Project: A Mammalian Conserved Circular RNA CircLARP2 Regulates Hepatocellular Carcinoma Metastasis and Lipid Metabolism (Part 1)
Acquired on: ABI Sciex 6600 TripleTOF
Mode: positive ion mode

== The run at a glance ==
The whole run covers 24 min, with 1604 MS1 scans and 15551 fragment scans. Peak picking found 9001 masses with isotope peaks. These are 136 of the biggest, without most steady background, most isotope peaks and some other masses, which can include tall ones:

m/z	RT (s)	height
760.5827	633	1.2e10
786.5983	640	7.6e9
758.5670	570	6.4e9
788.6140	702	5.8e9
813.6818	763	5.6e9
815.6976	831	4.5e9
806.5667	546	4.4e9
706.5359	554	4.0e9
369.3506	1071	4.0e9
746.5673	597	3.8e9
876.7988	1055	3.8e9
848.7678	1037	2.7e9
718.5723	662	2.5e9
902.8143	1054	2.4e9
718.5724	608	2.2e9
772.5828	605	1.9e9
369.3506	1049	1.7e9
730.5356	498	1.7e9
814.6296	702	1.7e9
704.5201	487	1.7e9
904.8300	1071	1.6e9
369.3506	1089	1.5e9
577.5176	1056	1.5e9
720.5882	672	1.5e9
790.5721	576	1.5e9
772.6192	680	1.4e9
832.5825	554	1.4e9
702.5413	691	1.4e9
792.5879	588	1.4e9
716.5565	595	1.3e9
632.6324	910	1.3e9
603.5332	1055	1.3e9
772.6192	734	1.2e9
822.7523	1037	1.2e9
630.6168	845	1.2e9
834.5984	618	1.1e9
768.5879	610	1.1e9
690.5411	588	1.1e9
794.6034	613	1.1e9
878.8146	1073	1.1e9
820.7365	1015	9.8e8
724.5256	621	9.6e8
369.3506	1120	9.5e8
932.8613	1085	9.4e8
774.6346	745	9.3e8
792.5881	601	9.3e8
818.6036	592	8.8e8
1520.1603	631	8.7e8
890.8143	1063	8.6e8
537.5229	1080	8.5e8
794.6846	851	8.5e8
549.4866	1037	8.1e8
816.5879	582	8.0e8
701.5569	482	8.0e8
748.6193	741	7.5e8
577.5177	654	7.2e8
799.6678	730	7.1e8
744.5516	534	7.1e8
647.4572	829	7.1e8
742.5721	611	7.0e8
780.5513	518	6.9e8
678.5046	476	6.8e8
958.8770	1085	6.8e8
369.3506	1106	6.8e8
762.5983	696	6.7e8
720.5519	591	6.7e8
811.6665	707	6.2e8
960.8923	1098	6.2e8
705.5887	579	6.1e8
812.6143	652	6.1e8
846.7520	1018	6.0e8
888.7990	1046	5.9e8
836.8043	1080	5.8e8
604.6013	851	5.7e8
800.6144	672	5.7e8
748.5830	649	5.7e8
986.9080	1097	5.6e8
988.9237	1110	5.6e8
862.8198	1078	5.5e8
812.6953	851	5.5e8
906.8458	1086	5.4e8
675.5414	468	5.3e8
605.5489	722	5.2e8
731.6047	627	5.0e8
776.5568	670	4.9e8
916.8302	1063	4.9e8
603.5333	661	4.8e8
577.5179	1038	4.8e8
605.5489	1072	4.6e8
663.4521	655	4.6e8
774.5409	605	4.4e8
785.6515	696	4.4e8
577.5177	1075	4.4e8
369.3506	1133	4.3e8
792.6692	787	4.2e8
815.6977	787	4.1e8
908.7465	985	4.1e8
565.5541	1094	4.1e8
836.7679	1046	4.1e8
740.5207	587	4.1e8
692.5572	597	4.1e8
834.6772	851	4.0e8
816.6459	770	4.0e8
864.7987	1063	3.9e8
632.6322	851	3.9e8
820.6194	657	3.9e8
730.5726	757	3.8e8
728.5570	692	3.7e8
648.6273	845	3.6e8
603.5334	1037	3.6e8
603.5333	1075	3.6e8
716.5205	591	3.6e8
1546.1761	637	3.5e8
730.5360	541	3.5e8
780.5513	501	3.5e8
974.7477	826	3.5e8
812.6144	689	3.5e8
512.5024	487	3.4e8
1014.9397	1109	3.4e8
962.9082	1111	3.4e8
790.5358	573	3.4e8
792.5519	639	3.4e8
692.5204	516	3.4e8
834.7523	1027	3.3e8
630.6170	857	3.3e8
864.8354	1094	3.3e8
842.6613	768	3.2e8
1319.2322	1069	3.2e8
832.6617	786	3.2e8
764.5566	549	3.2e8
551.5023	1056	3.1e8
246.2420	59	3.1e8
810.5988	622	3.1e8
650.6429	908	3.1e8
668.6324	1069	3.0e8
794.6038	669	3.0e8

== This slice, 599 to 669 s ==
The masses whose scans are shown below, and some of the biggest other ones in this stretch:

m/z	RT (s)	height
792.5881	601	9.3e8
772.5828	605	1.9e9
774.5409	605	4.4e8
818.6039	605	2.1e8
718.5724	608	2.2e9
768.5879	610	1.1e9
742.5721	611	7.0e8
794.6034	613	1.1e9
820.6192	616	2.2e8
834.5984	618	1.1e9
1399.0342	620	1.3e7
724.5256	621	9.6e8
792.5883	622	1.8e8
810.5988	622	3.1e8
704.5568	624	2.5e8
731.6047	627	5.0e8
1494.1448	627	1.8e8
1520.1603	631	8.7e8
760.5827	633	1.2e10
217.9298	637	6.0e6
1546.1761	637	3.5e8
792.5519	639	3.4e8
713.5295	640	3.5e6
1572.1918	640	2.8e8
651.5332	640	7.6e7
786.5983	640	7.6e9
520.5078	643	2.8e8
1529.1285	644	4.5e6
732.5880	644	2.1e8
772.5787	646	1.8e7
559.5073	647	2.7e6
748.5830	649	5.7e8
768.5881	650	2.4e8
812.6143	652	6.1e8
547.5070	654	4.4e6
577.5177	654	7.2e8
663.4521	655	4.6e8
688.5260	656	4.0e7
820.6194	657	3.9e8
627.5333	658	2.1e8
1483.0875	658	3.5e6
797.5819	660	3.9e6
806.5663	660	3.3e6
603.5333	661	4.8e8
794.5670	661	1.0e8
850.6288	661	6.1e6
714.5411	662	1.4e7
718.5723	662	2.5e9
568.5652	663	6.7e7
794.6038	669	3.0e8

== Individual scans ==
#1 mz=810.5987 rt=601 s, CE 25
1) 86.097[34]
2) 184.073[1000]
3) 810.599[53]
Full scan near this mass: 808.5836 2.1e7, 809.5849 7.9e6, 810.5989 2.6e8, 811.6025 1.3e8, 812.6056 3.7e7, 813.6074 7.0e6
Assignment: Ion C46H85NO8P+, likely [M+H]+ of C46H84NO8P; structure open. (p = 1.00). Class: Glycerophospholipids.
Peak assignments: 184.073 = C5H15NO4P+; 810.599 = C46H85NO8P+ precursor

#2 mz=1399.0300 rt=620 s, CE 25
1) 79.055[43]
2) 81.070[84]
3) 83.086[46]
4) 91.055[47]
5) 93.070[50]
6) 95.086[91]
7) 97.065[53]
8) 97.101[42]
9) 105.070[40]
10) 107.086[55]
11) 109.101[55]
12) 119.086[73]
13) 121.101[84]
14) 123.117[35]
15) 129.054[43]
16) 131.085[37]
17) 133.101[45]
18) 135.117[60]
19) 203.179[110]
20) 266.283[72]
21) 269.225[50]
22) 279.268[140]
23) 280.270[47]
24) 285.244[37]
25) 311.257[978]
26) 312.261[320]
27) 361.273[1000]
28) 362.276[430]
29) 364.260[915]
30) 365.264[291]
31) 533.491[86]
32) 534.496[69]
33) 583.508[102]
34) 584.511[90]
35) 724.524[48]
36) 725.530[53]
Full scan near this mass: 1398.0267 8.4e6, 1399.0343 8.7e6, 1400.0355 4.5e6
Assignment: Small ions: 135.117 C10H15+, 121.101 C9H13+, 119.086 C9H11+, 109.101 C8H13+, 107.086 C8H11+, 97.065 C6H9O+, 95.086 C7H11+, 93.070 C7H9+, 81.070 C6H9+.

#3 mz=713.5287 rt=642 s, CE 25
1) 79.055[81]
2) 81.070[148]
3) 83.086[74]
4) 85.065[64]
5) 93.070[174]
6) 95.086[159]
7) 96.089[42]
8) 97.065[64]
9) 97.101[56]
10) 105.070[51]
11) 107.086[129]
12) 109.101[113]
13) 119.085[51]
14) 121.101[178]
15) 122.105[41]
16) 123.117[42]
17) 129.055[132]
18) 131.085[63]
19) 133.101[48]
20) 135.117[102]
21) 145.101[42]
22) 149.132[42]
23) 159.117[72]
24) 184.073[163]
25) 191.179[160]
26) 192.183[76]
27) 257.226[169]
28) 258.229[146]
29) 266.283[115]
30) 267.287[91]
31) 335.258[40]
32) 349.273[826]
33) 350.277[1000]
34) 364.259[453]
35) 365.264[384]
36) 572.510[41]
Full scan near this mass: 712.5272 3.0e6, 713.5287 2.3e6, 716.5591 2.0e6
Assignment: Composition C40H75NO7P+; not identified further. (p = 0.96) Class: Glycerophospholipids. What was isolated is the M+1 isotope of that ion.

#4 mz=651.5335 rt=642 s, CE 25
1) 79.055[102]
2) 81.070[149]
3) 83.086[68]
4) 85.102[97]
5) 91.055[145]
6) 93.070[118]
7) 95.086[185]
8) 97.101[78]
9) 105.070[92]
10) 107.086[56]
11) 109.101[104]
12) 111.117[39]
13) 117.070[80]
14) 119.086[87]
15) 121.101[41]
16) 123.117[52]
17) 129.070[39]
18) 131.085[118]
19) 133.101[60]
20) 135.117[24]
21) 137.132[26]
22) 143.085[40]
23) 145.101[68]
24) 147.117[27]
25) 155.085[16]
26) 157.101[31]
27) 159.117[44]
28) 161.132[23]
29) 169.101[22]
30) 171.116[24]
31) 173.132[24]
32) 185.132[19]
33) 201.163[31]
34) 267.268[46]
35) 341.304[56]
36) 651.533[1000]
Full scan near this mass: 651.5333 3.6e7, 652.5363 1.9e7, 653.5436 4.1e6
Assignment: Ion formula probably C43H71O4+.
Peak assignments: 79.055 = C6H7+; 81.070 = C6H9+; 83.086 = C6H11+; 85.102 = C6H13+; 91.055 = C7H7+; 93.070 = C7H9+; 95.086 = C7H11+; 97.101 = C7H13+; 105.070 = C8H9+; 107.086 = C8H11+; 109.101 = C8H13+; 111.117 = C8H15+; 117.070 = C9H9+; 119.086 = C9H11+; 121.101 = C9H13+; 123.117 = C9H15+; 129.070 = C10H9+; 131.085 = C10H11+; 133.101 = C10H13+; 135.117 = C10H15+; 137.132 = C10H17+; 143.085 = C11H11+; 145.101 = C11H13+; 147.117 = C11H15+; 155.085 = C12H11+; 157.101 = C12H13+; 159.117 = C12H15+; 161.132 = C12H17+; 169.101 = C13H13+; 171.116 = C13H15+; 173.132 = C13H17+; 185.132 = C14H17+; 201.163 = C15H21+; 267.268 = C18H35O+; 341.304 = C21H41O3+; 651.533 = C43H71O4+ precursor

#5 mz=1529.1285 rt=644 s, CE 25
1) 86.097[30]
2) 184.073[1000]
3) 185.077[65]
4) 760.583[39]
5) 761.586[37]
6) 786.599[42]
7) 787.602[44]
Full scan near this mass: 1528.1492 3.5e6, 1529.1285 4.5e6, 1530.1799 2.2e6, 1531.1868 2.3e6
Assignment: Likely the lipid PC 34:3 (C42H78NO8P, [2M+NH4]+). This ion alone may not settle the call. (p = 0.89).
Peak assignments: 184.073 = C5H15NO4P+

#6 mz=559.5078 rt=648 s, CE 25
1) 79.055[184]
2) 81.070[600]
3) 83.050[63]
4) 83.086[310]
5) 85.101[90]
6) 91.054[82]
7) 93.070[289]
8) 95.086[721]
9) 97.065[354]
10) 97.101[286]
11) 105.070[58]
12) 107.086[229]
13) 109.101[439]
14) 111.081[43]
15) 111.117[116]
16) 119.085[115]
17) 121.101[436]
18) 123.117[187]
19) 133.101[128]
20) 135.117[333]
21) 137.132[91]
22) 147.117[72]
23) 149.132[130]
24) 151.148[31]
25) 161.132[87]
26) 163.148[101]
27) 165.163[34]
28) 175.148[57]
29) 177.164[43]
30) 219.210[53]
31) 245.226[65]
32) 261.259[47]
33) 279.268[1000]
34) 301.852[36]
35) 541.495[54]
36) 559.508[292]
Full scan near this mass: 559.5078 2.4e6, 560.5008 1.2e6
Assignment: Ion formula probably C37H67O3+. (p = 0.59).
Peak assignments: 79.055 = C6H7+; 81.070 = C6H9+; 83.050 = C5H7O+; 83.086 = C6H11+; 85.101 = C6H13+; 91.054 = C7H7+; 93.070 = C7H9+; 95.086 = C7H11+; 97.065 = C6H9O+; 97.101 = C7H13+; 105.070 = C8H9+; 107.086 = C8H11+; 109.101 = C8H13+; 111.081 = C7H11O+; 111.117 = C8H15+; 119.085 = C9H11+; 121.101 = C9H13+; 123.117 = C9H15+; 133.101 = C10H13+; 135.117 = C10H15+; 137.132 = C10H17+; 147.117 = C11H15+; 149.132 = C11H17+; 161.132 = C12H17+; 163.148 = C12H19+; 175.148 = C13H19+; 177.164 = C13H21+; 219.210 = C16H27+; 245.226 = C18H29+; 261.259 = C19H33+; 279.268 = C19H35O+; 559.508 = C37H67O3+ precursor

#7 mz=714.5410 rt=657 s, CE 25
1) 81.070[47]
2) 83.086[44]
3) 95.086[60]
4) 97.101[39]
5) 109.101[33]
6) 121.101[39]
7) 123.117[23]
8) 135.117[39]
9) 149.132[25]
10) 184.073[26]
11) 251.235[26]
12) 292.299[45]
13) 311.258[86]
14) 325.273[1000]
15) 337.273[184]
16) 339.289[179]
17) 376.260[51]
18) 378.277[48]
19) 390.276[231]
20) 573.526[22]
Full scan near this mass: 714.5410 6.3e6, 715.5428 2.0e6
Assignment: Composition C40H77NO7P+; not identified further. (p = 0.99). Class: Glycerophospholipids.
Peak assignments: 81.070 = C6H9+; 83.086 = C6H11+; 95.086 = C7H11+; 292.299 = C20H38N+; 311.258 = C19H35O3+; 325.273 = C20H37O3+; 337.273 = C21H37O3+; 339.289 = C21H39O3+; 378.277 = C19H41NO4P+; 390.276 = C24H38O4+•

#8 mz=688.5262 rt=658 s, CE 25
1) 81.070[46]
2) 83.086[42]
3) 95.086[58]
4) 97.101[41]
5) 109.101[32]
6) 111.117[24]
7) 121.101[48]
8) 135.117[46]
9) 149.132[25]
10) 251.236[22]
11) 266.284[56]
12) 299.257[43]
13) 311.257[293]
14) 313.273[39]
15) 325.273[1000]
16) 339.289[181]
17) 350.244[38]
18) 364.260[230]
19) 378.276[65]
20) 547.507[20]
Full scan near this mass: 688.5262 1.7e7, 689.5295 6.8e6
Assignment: Ion C38H75NO7P+, likely [M+H]+ of C38H74NO7P; structure open. (p = 0.99). Class: Glycerophospholipids.
Peak assignments: 81.070 = C6H9+; 83.086 = C6H11+; 95.086 = C7H11+; 97.101 = C7H13+; 121.101 = C9H13+; 135.117 = C10H15+; 266.284 = C18H36N+; 299.257 = C18H35O3+; 311.257 = C19H35O3+; 325.273 = C20H37O3+; 339.289 = C21H39O3+; 364.260 = C18H39NO4P+; 378.276 = C19H41NO4P+

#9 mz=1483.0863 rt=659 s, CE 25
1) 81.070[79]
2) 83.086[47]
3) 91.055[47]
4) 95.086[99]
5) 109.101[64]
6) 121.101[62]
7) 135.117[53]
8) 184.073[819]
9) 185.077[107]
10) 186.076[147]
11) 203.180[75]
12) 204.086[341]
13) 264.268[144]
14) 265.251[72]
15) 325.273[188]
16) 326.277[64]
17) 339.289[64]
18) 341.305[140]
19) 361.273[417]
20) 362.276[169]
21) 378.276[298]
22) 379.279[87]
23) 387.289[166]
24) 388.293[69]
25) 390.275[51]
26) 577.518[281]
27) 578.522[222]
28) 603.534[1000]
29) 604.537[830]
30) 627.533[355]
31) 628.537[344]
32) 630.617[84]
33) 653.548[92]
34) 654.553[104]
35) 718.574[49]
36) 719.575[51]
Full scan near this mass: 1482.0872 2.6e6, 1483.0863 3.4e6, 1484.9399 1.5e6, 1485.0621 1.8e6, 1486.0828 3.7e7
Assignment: Small ions: 135.117 C10H15+, 121.101 C9H13+, 109.101 C8H13+, 95.086 C7H11+, 81.070 C6H9+.

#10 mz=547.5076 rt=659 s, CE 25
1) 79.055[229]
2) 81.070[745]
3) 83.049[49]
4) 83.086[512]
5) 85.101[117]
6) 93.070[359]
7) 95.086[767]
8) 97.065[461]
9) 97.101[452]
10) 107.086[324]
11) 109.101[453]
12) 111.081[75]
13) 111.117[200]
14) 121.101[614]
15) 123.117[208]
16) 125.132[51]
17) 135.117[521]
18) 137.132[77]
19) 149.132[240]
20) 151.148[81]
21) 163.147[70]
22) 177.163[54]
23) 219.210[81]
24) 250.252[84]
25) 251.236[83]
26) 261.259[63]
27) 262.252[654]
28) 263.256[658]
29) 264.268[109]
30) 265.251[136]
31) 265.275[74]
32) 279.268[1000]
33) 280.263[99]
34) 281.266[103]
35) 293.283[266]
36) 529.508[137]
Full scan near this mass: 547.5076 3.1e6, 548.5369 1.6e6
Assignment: Ion formula probably C36H67O3+. This ion alone may not settle the call. (p = 0.57).
Peak assignments: 79.055 = C6H7+; 81.070 = C6H9+; 83.049 = C5H7O+; 83.086 = C6H11+; 85.101 = C6H13+; 93.070 = C7H9+; 95.086 = C7H11+; 97.065 = C6H9O+; 97.101 = C7H13+; 107.086 = C8H11+; 109.101 = C8H13+; 111.081 = C7H11O+; 111.117 = C8H15+; 121.101 = C9H13+; 123.117 = C9H15+; 125.132 = C9H17+; 135.117 = C10H15+; 137.132 = C10H17+; 149.132 = C11H17+; 151.148 = C11H19+; 163.147 = C12H19+; 177.163 = C13H21+; 219.210 = C16H27+; 261.259 = C19H33+; 279.268 = C19H35O+

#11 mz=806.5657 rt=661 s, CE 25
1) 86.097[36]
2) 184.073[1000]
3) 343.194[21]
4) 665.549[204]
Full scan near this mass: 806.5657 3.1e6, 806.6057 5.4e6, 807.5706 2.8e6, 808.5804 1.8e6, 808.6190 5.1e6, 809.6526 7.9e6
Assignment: Composition C46H81NO8P+; not identified further. (p = 0.99). Class: Glycerophospholipids.
Peak assignments: 184.073 = C5H15NO4P+

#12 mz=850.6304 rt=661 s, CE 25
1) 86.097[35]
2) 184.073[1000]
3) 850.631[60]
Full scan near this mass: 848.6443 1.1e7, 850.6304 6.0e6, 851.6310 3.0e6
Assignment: Composition C49H89NO8P+; not identified further. (p = 0.93). Class: Glycerophospholipids.
Peak assignments: 184.073 = C5H15NO4P+; 850.631 = C49H89NO8P+ precursor

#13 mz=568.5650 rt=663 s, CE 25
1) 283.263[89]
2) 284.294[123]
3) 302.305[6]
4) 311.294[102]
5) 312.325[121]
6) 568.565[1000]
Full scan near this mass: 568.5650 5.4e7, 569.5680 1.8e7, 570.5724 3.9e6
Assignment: Composition C36H74NO3+; not identified further. (p = 0.99). Class: Fatty Acyls.
Peak assignments: 283.263 = C18H35O2+; 284.294 = C18H38NO+; 302.305 = C18H40NO2+; 311.294 = C20H39O2+; 312.325 = C20H42NO+; 568.565 = C36H74NO3+ precursor

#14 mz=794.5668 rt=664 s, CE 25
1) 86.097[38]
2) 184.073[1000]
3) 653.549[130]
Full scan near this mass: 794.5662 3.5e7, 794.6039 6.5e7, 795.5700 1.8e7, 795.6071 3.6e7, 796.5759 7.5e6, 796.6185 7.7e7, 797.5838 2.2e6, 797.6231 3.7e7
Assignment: Composition C45H81NO8P+; not identified further. (p = 0.99). Class: Glycerophospholipids.
Peak assignments: 184.073 = C5H15NO4P+

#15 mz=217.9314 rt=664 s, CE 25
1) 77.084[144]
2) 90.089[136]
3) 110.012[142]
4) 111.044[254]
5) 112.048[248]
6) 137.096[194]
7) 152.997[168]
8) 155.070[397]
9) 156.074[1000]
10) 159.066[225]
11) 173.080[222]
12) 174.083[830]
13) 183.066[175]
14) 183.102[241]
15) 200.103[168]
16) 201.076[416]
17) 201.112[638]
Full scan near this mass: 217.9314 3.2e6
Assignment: No annotation.

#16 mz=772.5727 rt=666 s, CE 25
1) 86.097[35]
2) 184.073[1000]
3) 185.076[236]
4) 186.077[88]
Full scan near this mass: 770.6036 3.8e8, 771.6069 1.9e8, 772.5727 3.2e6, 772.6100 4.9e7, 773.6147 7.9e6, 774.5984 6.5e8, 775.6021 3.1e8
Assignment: Ion formula probably C43H81NO8P+. The spectrum may be mixed.

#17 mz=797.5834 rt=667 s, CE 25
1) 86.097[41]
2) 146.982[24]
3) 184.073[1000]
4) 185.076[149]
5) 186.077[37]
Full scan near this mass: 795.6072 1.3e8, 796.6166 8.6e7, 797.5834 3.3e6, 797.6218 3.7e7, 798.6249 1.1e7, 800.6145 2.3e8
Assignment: Ion formula probably C45H83NO8P+. The spectrum may be mixed.

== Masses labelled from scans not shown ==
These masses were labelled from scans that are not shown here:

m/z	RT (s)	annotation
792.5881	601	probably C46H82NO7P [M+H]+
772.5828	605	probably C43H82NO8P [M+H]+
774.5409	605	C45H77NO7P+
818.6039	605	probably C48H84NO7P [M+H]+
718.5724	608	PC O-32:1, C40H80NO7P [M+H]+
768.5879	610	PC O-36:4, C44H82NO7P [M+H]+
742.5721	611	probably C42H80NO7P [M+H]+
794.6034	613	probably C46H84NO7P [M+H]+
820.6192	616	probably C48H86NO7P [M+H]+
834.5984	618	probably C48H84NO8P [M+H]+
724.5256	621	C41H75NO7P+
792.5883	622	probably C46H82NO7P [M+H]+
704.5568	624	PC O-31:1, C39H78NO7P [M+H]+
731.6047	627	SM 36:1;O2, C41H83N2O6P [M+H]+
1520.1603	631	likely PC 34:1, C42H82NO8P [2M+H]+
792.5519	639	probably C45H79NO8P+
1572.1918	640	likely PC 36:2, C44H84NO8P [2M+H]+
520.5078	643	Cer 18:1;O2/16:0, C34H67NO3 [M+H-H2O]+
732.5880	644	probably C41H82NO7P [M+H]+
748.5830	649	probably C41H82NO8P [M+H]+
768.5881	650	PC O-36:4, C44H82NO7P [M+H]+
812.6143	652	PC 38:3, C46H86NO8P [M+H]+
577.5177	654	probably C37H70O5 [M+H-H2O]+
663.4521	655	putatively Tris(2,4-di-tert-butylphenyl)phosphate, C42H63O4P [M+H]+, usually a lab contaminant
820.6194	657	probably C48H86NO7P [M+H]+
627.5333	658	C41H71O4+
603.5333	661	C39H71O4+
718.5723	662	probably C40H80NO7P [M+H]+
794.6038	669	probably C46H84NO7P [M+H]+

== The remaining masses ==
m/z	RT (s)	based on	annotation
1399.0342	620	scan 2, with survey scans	probably an isotope peak of 1398.0294
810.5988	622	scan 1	probably C46H84NO8P [M+H]+
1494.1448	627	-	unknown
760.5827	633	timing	probably [M+H]+ of the molecule that gives 1520.1603 (likely PC 34:1)
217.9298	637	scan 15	unknown
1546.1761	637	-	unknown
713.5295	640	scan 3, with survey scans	probably an isotope peak of 712.5260
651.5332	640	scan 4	tentatively C43H71O4+
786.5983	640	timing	probably [M+H]+ of the molecule that gives 1572.1918 (likely PC 36:2)
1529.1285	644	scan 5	likely PC 34:3, C42H78NO8P [2M+NH4]+
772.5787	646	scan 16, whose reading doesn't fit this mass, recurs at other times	unknown (perhaps background, or a peak's tail)
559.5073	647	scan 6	tentatively C37H67O3+
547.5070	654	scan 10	tentatively C36H67O3+
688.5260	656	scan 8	probably C38H74NO7P [M+H]+
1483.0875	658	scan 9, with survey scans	probably an isotope peak of 1482.0884
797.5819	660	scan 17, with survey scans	probably an isotope peak of 794.5670
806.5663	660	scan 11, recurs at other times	C46H81NO8P+ (perhaps background, or a peak's tail)
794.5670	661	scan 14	C45H81NO8P+
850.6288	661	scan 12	C49H89NO8P+
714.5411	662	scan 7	C40H77NO7P+
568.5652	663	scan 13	C36H74NO3+

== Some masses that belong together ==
- At 631 s, 2 masses probably come from one molecule, likely PC 34:1 (C42H82NO8P): 1520.1603 [2M+H]+ and 760.5827 [M+H]+.
- At 640 s, 2 masses probably come from one molecule, likely PC 36:2 (C44H84NO8P): 1572.1918 [2M+H]+ and 786.5983 [M+H]+.